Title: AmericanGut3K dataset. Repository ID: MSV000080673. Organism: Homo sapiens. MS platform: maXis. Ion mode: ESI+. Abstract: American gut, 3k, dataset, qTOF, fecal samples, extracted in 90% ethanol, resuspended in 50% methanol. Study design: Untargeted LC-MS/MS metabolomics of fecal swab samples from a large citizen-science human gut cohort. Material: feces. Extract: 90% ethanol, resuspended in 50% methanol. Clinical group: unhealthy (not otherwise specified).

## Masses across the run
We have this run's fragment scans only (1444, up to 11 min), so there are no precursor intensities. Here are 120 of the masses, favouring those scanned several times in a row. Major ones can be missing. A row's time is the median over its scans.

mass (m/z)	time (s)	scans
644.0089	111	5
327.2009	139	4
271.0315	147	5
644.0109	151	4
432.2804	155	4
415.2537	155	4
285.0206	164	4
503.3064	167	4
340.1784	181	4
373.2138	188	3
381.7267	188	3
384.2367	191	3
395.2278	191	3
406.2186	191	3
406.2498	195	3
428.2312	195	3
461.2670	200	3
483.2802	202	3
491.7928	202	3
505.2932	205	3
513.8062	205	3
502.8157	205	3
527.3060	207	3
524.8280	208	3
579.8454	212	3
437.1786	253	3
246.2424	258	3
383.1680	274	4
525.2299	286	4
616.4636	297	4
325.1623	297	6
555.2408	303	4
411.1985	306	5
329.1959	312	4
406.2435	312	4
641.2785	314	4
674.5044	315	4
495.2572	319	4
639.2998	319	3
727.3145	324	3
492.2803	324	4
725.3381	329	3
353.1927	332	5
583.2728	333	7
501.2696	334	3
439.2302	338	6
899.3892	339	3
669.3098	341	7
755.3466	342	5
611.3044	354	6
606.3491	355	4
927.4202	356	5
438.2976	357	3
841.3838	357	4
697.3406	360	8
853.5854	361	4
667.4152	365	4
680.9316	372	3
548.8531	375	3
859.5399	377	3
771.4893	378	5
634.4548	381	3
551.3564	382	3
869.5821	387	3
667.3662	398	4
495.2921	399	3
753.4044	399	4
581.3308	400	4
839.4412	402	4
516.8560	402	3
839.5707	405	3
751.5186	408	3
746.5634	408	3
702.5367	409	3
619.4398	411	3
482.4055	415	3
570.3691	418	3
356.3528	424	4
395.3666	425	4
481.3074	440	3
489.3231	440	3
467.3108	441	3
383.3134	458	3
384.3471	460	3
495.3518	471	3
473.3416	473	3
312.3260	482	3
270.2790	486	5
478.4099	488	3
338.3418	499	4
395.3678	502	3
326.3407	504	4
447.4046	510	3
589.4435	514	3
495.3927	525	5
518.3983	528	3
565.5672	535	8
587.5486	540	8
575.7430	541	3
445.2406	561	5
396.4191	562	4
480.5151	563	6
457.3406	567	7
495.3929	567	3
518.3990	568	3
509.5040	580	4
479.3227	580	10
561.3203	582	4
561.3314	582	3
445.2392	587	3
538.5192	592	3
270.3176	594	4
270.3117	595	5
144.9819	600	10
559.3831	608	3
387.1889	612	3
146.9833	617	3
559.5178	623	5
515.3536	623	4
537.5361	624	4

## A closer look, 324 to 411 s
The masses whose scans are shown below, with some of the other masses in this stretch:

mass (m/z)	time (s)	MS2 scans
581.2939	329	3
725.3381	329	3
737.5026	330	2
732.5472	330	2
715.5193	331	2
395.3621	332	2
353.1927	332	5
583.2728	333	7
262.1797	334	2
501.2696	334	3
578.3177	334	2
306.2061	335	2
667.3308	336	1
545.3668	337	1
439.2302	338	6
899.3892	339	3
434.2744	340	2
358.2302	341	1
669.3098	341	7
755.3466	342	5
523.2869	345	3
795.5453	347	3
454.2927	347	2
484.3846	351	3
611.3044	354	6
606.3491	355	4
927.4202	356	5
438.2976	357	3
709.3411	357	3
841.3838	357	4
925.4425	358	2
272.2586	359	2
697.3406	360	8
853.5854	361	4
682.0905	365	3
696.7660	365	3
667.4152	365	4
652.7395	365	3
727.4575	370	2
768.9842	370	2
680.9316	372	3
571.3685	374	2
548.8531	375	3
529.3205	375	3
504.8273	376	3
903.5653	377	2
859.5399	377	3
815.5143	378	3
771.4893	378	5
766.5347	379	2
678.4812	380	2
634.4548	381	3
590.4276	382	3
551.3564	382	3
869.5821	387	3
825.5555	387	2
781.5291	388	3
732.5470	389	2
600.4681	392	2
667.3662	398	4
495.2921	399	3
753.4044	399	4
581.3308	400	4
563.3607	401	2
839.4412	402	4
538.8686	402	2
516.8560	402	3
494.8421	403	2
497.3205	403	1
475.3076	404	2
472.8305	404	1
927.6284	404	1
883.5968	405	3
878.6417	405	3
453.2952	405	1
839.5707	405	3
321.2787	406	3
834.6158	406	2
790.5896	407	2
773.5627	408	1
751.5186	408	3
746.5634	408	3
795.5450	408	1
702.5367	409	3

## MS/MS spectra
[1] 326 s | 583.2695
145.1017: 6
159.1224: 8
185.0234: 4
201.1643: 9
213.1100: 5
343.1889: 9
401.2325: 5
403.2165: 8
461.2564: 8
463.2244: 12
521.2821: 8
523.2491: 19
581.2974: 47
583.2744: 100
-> Ion formula probably C27H44NaO12+. A better scan would help confirm this.

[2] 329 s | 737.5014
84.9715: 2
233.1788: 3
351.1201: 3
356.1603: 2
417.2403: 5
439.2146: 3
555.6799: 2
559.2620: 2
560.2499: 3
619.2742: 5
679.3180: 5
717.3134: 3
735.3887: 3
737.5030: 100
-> Ion formula probably C36H74NaO13+. This ion alone may not settle the call.

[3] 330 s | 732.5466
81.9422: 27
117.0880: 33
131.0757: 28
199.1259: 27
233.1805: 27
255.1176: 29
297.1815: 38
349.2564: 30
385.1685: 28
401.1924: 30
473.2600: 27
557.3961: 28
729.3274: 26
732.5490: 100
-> Ion formula probably C36H78NO13+. A better scan would help confirm this. Some main peaks are unassigned, so the spectrum may be mixed.

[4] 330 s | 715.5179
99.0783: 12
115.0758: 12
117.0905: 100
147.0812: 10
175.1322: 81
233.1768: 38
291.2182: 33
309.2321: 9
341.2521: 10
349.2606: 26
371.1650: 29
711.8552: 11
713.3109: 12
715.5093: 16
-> Tentatively PPG (12), CC(O)COC(C)COC(C)COC(C)COC(C)COC(C)COC(C)COC(C)COC(C)COC(C)COC(C)COC(C)CO (C36H74O13, [M+H]+).
Peak formulas, by exact mass: 175.1322 = C9H19O3+; 147.0812 = C10H11O+; 117.0905 = C6H13O2+; 115.0758 = C6H11O2+
Candidates for C36H74O13 [M+H]+, with the chance of each: PPG (12), CC(O)COC(C)COC(C)COC(C)COC(C)COC(C)COC(C)COC(C)COC(C)COC(C)COC(C)COC(C)CO (0.63); something else (0.37)

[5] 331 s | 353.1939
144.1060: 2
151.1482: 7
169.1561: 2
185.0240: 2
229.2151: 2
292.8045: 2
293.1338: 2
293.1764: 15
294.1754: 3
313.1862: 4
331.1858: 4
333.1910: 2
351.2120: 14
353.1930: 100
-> Ion formula probably C17H30NaO6+.

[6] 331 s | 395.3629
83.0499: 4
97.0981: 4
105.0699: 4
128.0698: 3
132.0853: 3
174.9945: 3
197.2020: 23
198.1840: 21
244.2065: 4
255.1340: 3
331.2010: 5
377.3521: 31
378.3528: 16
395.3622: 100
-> Ion formula probably C24H47N2O2+. A better scan would help confirm this.
Peak formulas, by exact mass: 395.3622 = C24H47N2O2+ precursor; 377.3521 = C24H45N2O+ (loss of H2O); 198.1840 = C12H24NO+; 197.2020 = C12H25N2+; 128.0698 = C6H10NO2+; 105.0699 = C8H9+; 83.0499 = C5H7O+

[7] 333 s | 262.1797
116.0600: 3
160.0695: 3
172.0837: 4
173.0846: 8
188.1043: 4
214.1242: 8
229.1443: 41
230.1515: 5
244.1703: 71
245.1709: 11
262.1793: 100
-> Ion formula probably C16H24NO2+. A better scan would help confirm this.
Peak formulas, by exact mass: 262.1793 = C16H24NO2+ precursor; 244.1703 = C16H22NO+ (loss of H2O); 229.1443 = C15H19NO+•

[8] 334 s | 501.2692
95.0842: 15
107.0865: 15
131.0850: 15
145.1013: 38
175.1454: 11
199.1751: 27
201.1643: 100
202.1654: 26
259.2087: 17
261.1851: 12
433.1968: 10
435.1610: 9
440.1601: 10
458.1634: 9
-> Ion formula probably C25H41O10+.
Peak formulas, by exact mass: 261.1851 = C17H25O2+; 201.1643 = C15H21+; 145.1013 = C11H13+; 131.0850 = C10H11+

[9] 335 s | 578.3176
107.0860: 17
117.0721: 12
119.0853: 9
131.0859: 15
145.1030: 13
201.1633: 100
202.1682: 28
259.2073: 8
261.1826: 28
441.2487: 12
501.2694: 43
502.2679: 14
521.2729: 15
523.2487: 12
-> Ion formula probably C27H48NO12+.
Peak formulas, by exact mass: 501.2694 = C25H41O10+ (loss of C2H7NO2); 441.2487 = C23H37O8+; 201.1633 = C15H21+; 131.0859 = C10H11+; 119.0853 = C9H11+; 107.0860 = C8H11+

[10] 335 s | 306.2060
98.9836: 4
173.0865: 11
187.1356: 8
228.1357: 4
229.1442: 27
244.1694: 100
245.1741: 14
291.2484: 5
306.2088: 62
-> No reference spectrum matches. Ranked ion formulas (unconfirmed): C18H28NO3+, score 0.65. The first would be C18H27NO3 as [M+H]+.

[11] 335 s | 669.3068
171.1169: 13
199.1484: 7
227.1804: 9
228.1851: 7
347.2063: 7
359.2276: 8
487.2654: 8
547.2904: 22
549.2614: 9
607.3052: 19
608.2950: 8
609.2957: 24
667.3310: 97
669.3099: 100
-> Ion formula probably C31H50NaO14+. A better scan would help confirm this.

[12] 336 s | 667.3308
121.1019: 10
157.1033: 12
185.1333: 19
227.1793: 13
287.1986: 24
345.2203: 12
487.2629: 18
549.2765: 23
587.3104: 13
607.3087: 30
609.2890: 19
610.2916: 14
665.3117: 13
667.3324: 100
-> Ion formula probably C32H52NaO13+. A better scan would help confirm this.

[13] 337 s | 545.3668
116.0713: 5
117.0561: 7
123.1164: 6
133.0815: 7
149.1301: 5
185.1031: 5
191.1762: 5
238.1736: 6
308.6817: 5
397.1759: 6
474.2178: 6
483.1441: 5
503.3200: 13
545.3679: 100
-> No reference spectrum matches. Formula: undetermined. Precursor loses C3H6 to 503.3200. Fragments with one fitting formula: 123.1164 C9H15+, 116.0713 C5H10NO2+.

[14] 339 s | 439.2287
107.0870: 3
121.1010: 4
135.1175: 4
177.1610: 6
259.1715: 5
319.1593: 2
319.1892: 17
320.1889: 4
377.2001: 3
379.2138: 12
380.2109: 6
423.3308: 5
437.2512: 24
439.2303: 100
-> Ion formula probably C21H36NaO8+. A better scan would help confirm this.

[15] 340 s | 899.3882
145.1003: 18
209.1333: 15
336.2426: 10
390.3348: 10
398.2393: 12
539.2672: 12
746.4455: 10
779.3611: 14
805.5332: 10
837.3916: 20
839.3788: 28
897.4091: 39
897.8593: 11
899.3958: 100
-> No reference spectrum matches. Formula: undetermined. Fragments with one fitting formula: 145.1003 C11H13+.

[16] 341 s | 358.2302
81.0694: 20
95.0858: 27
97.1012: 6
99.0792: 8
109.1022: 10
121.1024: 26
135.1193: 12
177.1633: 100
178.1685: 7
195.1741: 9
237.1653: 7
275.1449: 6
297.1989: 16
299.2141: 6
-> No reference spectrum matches. Formula: undetermined. Fragments with one fitting formula: 97.1012 C7H13+, 95.0858 C7H11+, 81.0694 C6H9+.

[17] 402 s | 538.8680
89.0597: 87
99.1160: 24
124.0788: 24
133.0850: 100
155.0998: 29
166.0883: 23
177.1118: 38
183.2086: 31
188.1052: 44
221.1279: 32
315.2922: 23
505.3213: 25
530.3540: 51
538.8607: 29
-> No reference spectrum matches. Formula: undetermined. Fragments with one fitting formula: 99.1160 C7H15+, 89.0597 C4H9O2+. Often a marker: 89.0597 (polyethylene glycol unit); isomers are possible.

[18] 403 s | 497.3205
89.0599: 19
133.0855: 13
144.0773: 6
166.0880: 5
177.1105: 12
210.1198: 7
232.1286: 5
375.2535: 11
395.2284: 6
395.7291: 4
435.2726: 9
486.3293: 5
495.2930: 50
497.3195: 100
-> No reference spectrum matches. Formula: undetermined. Fragments with one fitting formula: 89.0599 C4H9O2+. Often a marker: 89.0599 (polyethylene glycol unit); isomers are possible.

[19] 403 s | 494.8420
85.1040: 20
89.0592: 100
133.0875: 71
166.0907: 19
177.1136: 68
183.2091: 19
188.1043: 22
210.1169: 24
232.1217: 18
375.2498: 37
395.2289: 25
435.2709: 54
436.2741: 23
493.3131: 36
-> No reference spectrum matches. Formula: undetermined. Fragments with one fitting formula: 89.0592 C4H9O2+. Often a marker: 89.0592 (polyethylene glycol unit); isomers are possible.

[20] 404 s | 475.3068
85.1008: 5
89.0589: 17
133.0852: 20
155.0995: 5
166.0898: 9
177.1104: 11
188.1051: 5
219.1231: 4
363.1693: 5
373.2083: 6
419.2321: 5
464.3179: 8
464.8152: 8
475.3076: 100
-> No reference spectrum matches. Formula: undetermined. Fragments with one fitting formula: 89.0589 C4H9O2+, 85.1008 C6H13+. Often a marker: 89.0589 (polyethylene glycol unit); isomers are possible.

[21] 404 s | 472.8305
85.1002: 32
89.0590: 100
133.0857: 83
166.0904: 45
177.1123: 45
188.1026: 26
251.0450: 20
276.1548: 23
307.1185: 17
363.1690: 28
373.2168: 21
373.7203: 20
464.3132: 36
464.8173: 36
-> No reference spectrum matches. Formula: undetermined. Fragments with one fitting formula: 89.0590 C4H9O2+, 85.1002 C6H13+. Often a marker: 89.0590 (polyethylene glycol unit); isomers are possible.

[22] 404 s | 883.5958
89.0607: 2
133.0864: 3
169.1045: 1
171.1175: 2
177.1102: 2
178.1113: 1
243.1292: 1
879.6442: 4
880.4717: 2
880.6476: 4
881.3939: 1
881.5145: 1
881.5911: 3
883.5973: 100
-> Ion formula probably C43H88NaO16+. This ion alone may not settle the call.

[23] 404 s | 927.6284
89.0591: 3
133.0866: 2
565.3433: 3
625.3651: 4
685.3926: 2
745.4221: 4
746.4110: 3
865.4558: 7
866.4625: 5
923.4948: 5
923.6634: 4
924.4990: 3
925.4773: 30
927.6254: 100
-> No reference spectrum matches. Formula: undetermined. Fragments with one fitting formula: 133.0866 C6H13O3+, 89.0591 C4H9O2+.

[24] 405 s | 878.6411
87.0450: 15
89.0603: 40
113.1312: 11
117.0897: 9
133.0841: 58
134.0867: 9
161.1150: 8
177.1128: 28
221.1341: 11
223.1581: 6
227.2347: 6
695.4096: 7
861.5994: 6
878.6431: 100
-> Ion formula probably C43H92NO16+. A better scan would help confirm this.

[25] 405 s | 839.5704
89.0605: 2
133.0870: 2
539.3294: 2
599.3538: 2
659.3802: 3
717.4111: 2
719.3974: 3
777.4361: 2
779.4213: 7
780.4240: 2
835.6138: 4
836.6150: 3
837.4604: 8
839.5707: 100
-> Ion formula probably C41H84NaO15+. This ion alone may not settle the call.

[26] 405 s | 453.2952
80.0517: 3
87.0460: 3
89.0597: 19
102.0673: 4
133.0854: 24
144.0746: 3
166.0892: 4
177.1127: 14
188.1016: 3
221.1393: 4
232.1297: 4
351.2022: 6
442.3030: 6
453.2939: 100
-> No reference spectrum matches. Ranked ion formulas (unconfirmed): C24H41N2O6+, score 0.16. Fragments with one fitting formula: 89.0597 C4H9O2+. Often a marker: 89.0597 (polyethylene glycol unit); isomers are possible.

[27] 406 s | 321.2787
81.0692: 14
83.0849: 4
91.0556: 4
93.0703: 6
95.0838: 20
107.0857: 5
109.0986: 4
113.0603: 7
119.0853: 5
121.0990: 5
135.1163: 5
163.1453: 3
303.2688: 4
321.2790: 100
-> Likely formula C21H36O2 ([M+H]+, ion C21H37O2+).
Peak formulas, by exact mass: 321.2790 = C21H37O2+ precursor; 303.2688 = C21H35O+ (loss of H2O); 135.1163 = C10H15+; 119.0853 = C9H11+; 113.0603 = C6H9O2+; 107.0857 = C8H11+; 93.0703 = C7H9+; 83.0849 = C6H11+; 81.0692 = C6H9+

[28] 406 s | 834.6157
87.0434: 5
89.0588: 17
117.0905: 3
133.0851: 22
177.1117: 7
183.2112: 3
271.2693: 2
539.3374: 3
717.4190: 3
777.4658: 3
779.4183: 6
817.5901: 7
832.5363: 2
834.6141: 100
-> Ion formula probably C41H88NO15+.
Peak formulas, by exact mass: 834.6141 = C41H88NO15+ precursor; 817.5901 = C41H85O15+ (loss of NH3); 183.2112 = C13H27+; 133.0851 = C6H13O3+; 117.0905 = C6H13O2+; 89.0588 = C4H9O2+; 87.0434 = C4H7O2+
Candidates for C41H84O15 [M+NH4]+, with the chance of each: CCCCCCCCCCCCCOCCOCCOCCOCCOCCOCCOCCOCCOCCOCCOCCOCCOCCOCCO (0.31); CC(C)CCCCCCCCCCOCCOCCOCCOCCOCCOCCOCCOCCOCCOCCOCCOCCOCCOCCO (0.05); something else (0.64)

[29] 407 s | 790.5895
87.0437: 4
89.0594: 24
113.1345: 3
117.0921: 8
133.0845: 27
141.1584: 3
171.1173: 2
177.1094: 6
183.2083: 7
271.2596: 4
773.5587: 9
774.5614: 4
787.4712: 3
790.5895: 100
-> Ion formula probably C39H84NO14+. A better scan would help confirm this.

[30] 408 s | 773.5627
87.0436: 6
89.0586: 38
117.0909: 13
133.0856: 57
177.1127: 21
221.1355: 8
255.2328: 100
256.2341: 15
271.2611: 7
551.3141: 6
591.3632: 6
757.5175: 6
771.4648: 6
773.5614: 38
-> Likely formula C39H80O14 ([M+H]+, ion C39H81O14+).
Peak formulas, by exact mass: 773.5614 = C39H81O14+ precursor; 271.2611 = C17H35O2+; 255.2328 = C16H31O2+; 133.0856 = C6H13O3+; 117.0909 = C6H13O2+; 89.0586 = C4H9O2+; 87.0436 = C4H7O2+
Candidates for C39H80O14 [M+H]+, with the chance of each: CCCCCCCCCCCCCOCCOCCOCCOCCOCCOCCOCCOCCOCCOCCOCCOCCOCCO (0.38); something else (0.62)

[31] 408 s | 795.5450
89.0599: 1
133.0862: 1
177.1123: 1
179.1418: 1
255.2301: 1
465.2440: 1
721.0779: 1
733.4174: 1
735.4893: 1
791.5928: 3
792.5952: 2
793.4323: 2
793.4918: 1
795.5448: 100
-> Appears at about the same time as scan 30, and the two masses fit one molecule, C39H80O14, as [M+H]+ there and [M+Na]+ here. That would make the ion C39H80NaO14+.

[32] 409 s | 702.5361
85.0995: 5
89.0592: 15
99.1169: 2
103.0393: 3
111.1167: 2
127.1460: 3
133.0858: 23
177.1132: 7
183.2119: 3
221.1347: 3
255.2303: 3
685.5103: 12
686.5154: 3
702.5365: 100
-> Tentatively CCCCCCCCCCCCCOCCOCCOCCOCCOCCOCCOCCOCCOCCOCCOCCO or a related isomer (C35H72O12, [M+NH4]+).
Peak formulas, by exact mass: 702.5365 = C35H76NO12+ precursor; 685.5103 = C35H73O12+ (loss of NH3); 255.2303 = C16H31O2+; 133.0858 = C6H13O3+; 111.1167 = C8H15+; 103.0393 = C4H7O3+; 99.1169 = C7H15+; 89.0592 = C4H9O2+
Candidates for C35H72O12 [M+NH4]+, with the chance of each: CCCCCCCCCCCCCOCCOCCOCCOCCOCCOCCOCCOCCOCCOCCOCCO (0.41); CC(C)CCCCCCCCCCOCCOCCOCCOCCOCCOCCOCCOCCOCCOCCOCCO (0.07); something else (0.52)

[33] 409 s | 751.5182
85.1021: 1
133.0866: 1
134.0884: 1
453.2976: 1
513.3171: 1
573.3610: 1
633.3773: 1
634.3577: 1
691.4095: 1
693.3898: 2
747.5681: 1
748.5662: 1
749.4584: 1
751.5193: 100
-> Ion formula probably C37H76NaO13+. This ion alone may not settle the call.

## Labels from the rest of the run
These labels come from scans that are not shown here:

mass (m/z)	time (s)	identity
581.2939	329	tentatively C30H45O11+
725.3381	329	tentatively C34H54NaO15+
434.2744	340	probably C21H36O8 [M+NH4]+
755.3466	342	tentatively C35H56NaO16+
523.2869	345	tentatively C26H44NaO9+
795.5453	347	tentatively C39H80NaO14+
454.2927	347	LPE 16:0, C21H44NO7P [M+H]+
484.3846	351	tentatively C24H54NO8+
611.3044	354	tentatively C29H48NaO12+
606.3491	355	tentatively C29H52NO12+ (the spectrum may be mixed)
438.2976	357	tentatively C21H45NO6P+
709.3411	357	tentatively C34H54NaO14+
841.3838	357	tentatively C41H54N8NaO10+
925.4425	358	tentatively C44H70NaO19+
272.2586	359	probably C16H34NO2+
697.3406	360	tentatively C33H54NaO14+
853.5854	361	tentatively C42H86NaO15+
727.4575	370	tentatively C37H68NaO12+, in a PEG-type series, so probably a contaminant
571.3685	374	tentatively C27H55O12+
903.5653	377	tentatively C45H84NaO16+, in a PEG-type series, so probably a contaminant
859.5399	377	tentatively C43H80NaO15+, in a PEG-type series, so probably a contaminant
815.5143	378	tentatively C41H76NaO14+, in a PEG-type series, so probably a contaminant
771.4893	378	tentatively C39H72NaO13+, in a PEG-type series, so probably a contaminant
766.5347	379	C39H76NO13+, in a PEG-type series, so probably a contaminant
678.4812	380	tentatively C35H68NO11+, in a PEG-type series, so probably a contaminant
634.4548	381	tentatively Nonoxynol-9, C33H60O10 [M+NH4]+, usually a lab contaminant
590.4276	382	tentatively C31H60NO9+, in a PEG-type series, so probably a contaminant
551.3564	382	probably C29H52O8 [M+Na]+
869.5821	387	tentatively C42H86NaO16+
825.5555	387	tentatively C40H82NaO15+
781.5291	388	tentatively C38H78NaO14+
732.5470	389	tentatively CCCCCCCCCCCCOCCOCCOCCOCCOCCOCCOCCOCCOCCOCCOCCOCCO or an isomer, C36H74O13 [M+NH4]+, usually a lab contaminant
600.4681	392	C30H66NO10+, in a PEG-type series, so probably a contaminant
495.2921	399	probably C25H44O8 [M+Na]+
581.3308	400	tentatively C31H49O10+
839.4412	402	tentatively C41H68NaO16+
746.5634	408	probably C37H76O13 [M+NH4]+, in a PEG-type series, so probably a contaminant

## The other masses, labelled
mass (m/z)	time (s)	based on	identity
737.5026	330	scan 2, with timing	probably [M+Na]+ of the molecule that gives 715.5193 (tentatively PPG (12)), usually a lab contaminant
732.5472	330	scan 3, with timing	probably [M+NH4]+ of the molecule that gives 715.5193 (tentatively PPG (12)), usually a lab contaminant
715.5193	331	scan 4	tentatively PPG (12), C36H74O13 [M+H]+, usually a lab contaminant
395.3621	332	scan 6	tentatively C24H47N2O2+
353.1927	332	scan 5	tentatively C17H30NaO6+
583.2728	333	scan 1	tentatively C27H44NaO12+
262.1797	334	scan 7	tentatively C16H24NO2+
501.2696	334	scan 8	tentatively C25H41O10+
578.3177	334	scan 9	tentatively C27H48NO12+
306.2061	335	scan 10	unlabelled
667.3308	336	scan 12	tentatively C32H52NaO13+
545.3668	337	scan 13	unlabelled
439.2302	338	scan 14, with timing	probably [M+Na]+ of the molecule that gives 434.2744 (C21H36O8)
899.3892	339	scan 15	unlabelled
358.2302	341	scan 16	unlabelled
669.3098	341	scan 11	tentatively C31H50NaO14+
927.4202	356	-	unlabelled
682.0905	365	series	probably an ethoxylated polymer, in a series with steps of C2H4O
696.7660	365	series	probably an ethoxylated polymer, in a series with steps of C2H4O
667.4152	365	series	probably an ethoxylated polymer, in a series with steps of C2H4O
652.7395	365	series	probably an ethoxylated polymer, in a series with steps of C2H4O
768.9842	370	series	probably an ethoxylated polymer, in a series with steps of C2H4O
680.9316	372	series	probably an ethoxylated polymer, in a series with steps of C2H4O
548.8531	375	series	probably an ethoxylated polymer, in a series with steps of C2H4O
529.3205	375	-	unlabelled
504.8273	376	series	probably an ethoxylated polymer, in a series with steps of C2H4O
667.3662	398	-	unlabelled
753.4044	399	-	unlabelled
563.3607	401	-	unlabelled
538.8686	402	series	probably an ethoxylated polymer, in a series with steps of C2H4O
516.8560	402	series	probably an ethoxylated polymer, in a series with steps of C2H4O
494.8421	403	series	probably an ethoxylated polymer, in a series with steps of C2H4O
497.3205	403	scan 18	unlabelled
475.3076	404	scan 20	unlabelled
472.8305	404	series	probably an ethoxylated polymer, in a series with steps of C2H4O
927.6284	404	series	probably an ethoxylated polymer, in a series with steps of C2H4O
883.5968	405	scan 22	tentatively C43H88NaO16+, in a PEG-type series, so probably a contaminant
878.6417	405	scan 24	tentatively C43H92NO16+, in a PEG-type series, so probably a contaminant
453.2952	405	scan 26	unlabelled
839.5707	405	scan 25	tentatively C41H84NaO15+, in a PEG-type series, so probably a contaminant
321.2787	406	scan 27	probably C21H36O2 [M+H]+
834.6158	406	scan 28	tentatively C41H88NO15+, in a PEG-type series, so probably a contaminant
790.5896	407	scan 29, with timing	probably [M+NH4]+ of the molecule that gives 773.5627 (C39H80O14)
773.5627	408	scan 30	probably C39H80O14 [M+H]+
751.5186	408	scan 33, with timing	probably [M+Na]+ of the molecule that gives 746.5634 (C37H76O13), in a PEG-type series, so probably a contaminant
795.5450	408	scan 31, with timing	probably [M+Na]+ of the molecule that gives 773.5627 (C39H80O14)
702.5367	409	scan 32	tentatively CCCCCCCCCCCCCOCCOCCOCCOCCOCCOCCOCCOCCOCCOCCOCCO or an isomer, C35H72O12 [M+NH4]+, usually a lab contaminant

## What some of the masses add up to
- At 331 s, 3 masses probably come from one molecule, tentatively PPG (12) (C36H74O13), usually a lab contaminant: 715.5193 [M+H]+, 737.5026 [M+Na]+ and 732.5472 [M+NH4]+.
- At 340 s, 2 masses probably come from one molecule, C21H36O8: 434.2744 [M+NH4]+ and 439.2302 [M+Na]+.
- At 408 s, 3 masses probably come from one molecule, C39H80O14: 773.5627 [M+H]+, 795.5450 [M+Na]+ and 790.5896 [M+NH4]+.
- At 408 s, 2 masses probably come from one molecule, C37H76O13, in a PEG-type series, so probably a contaminant: 746.5634 [M+NH4]+ and 751.5186 [M+Na]+.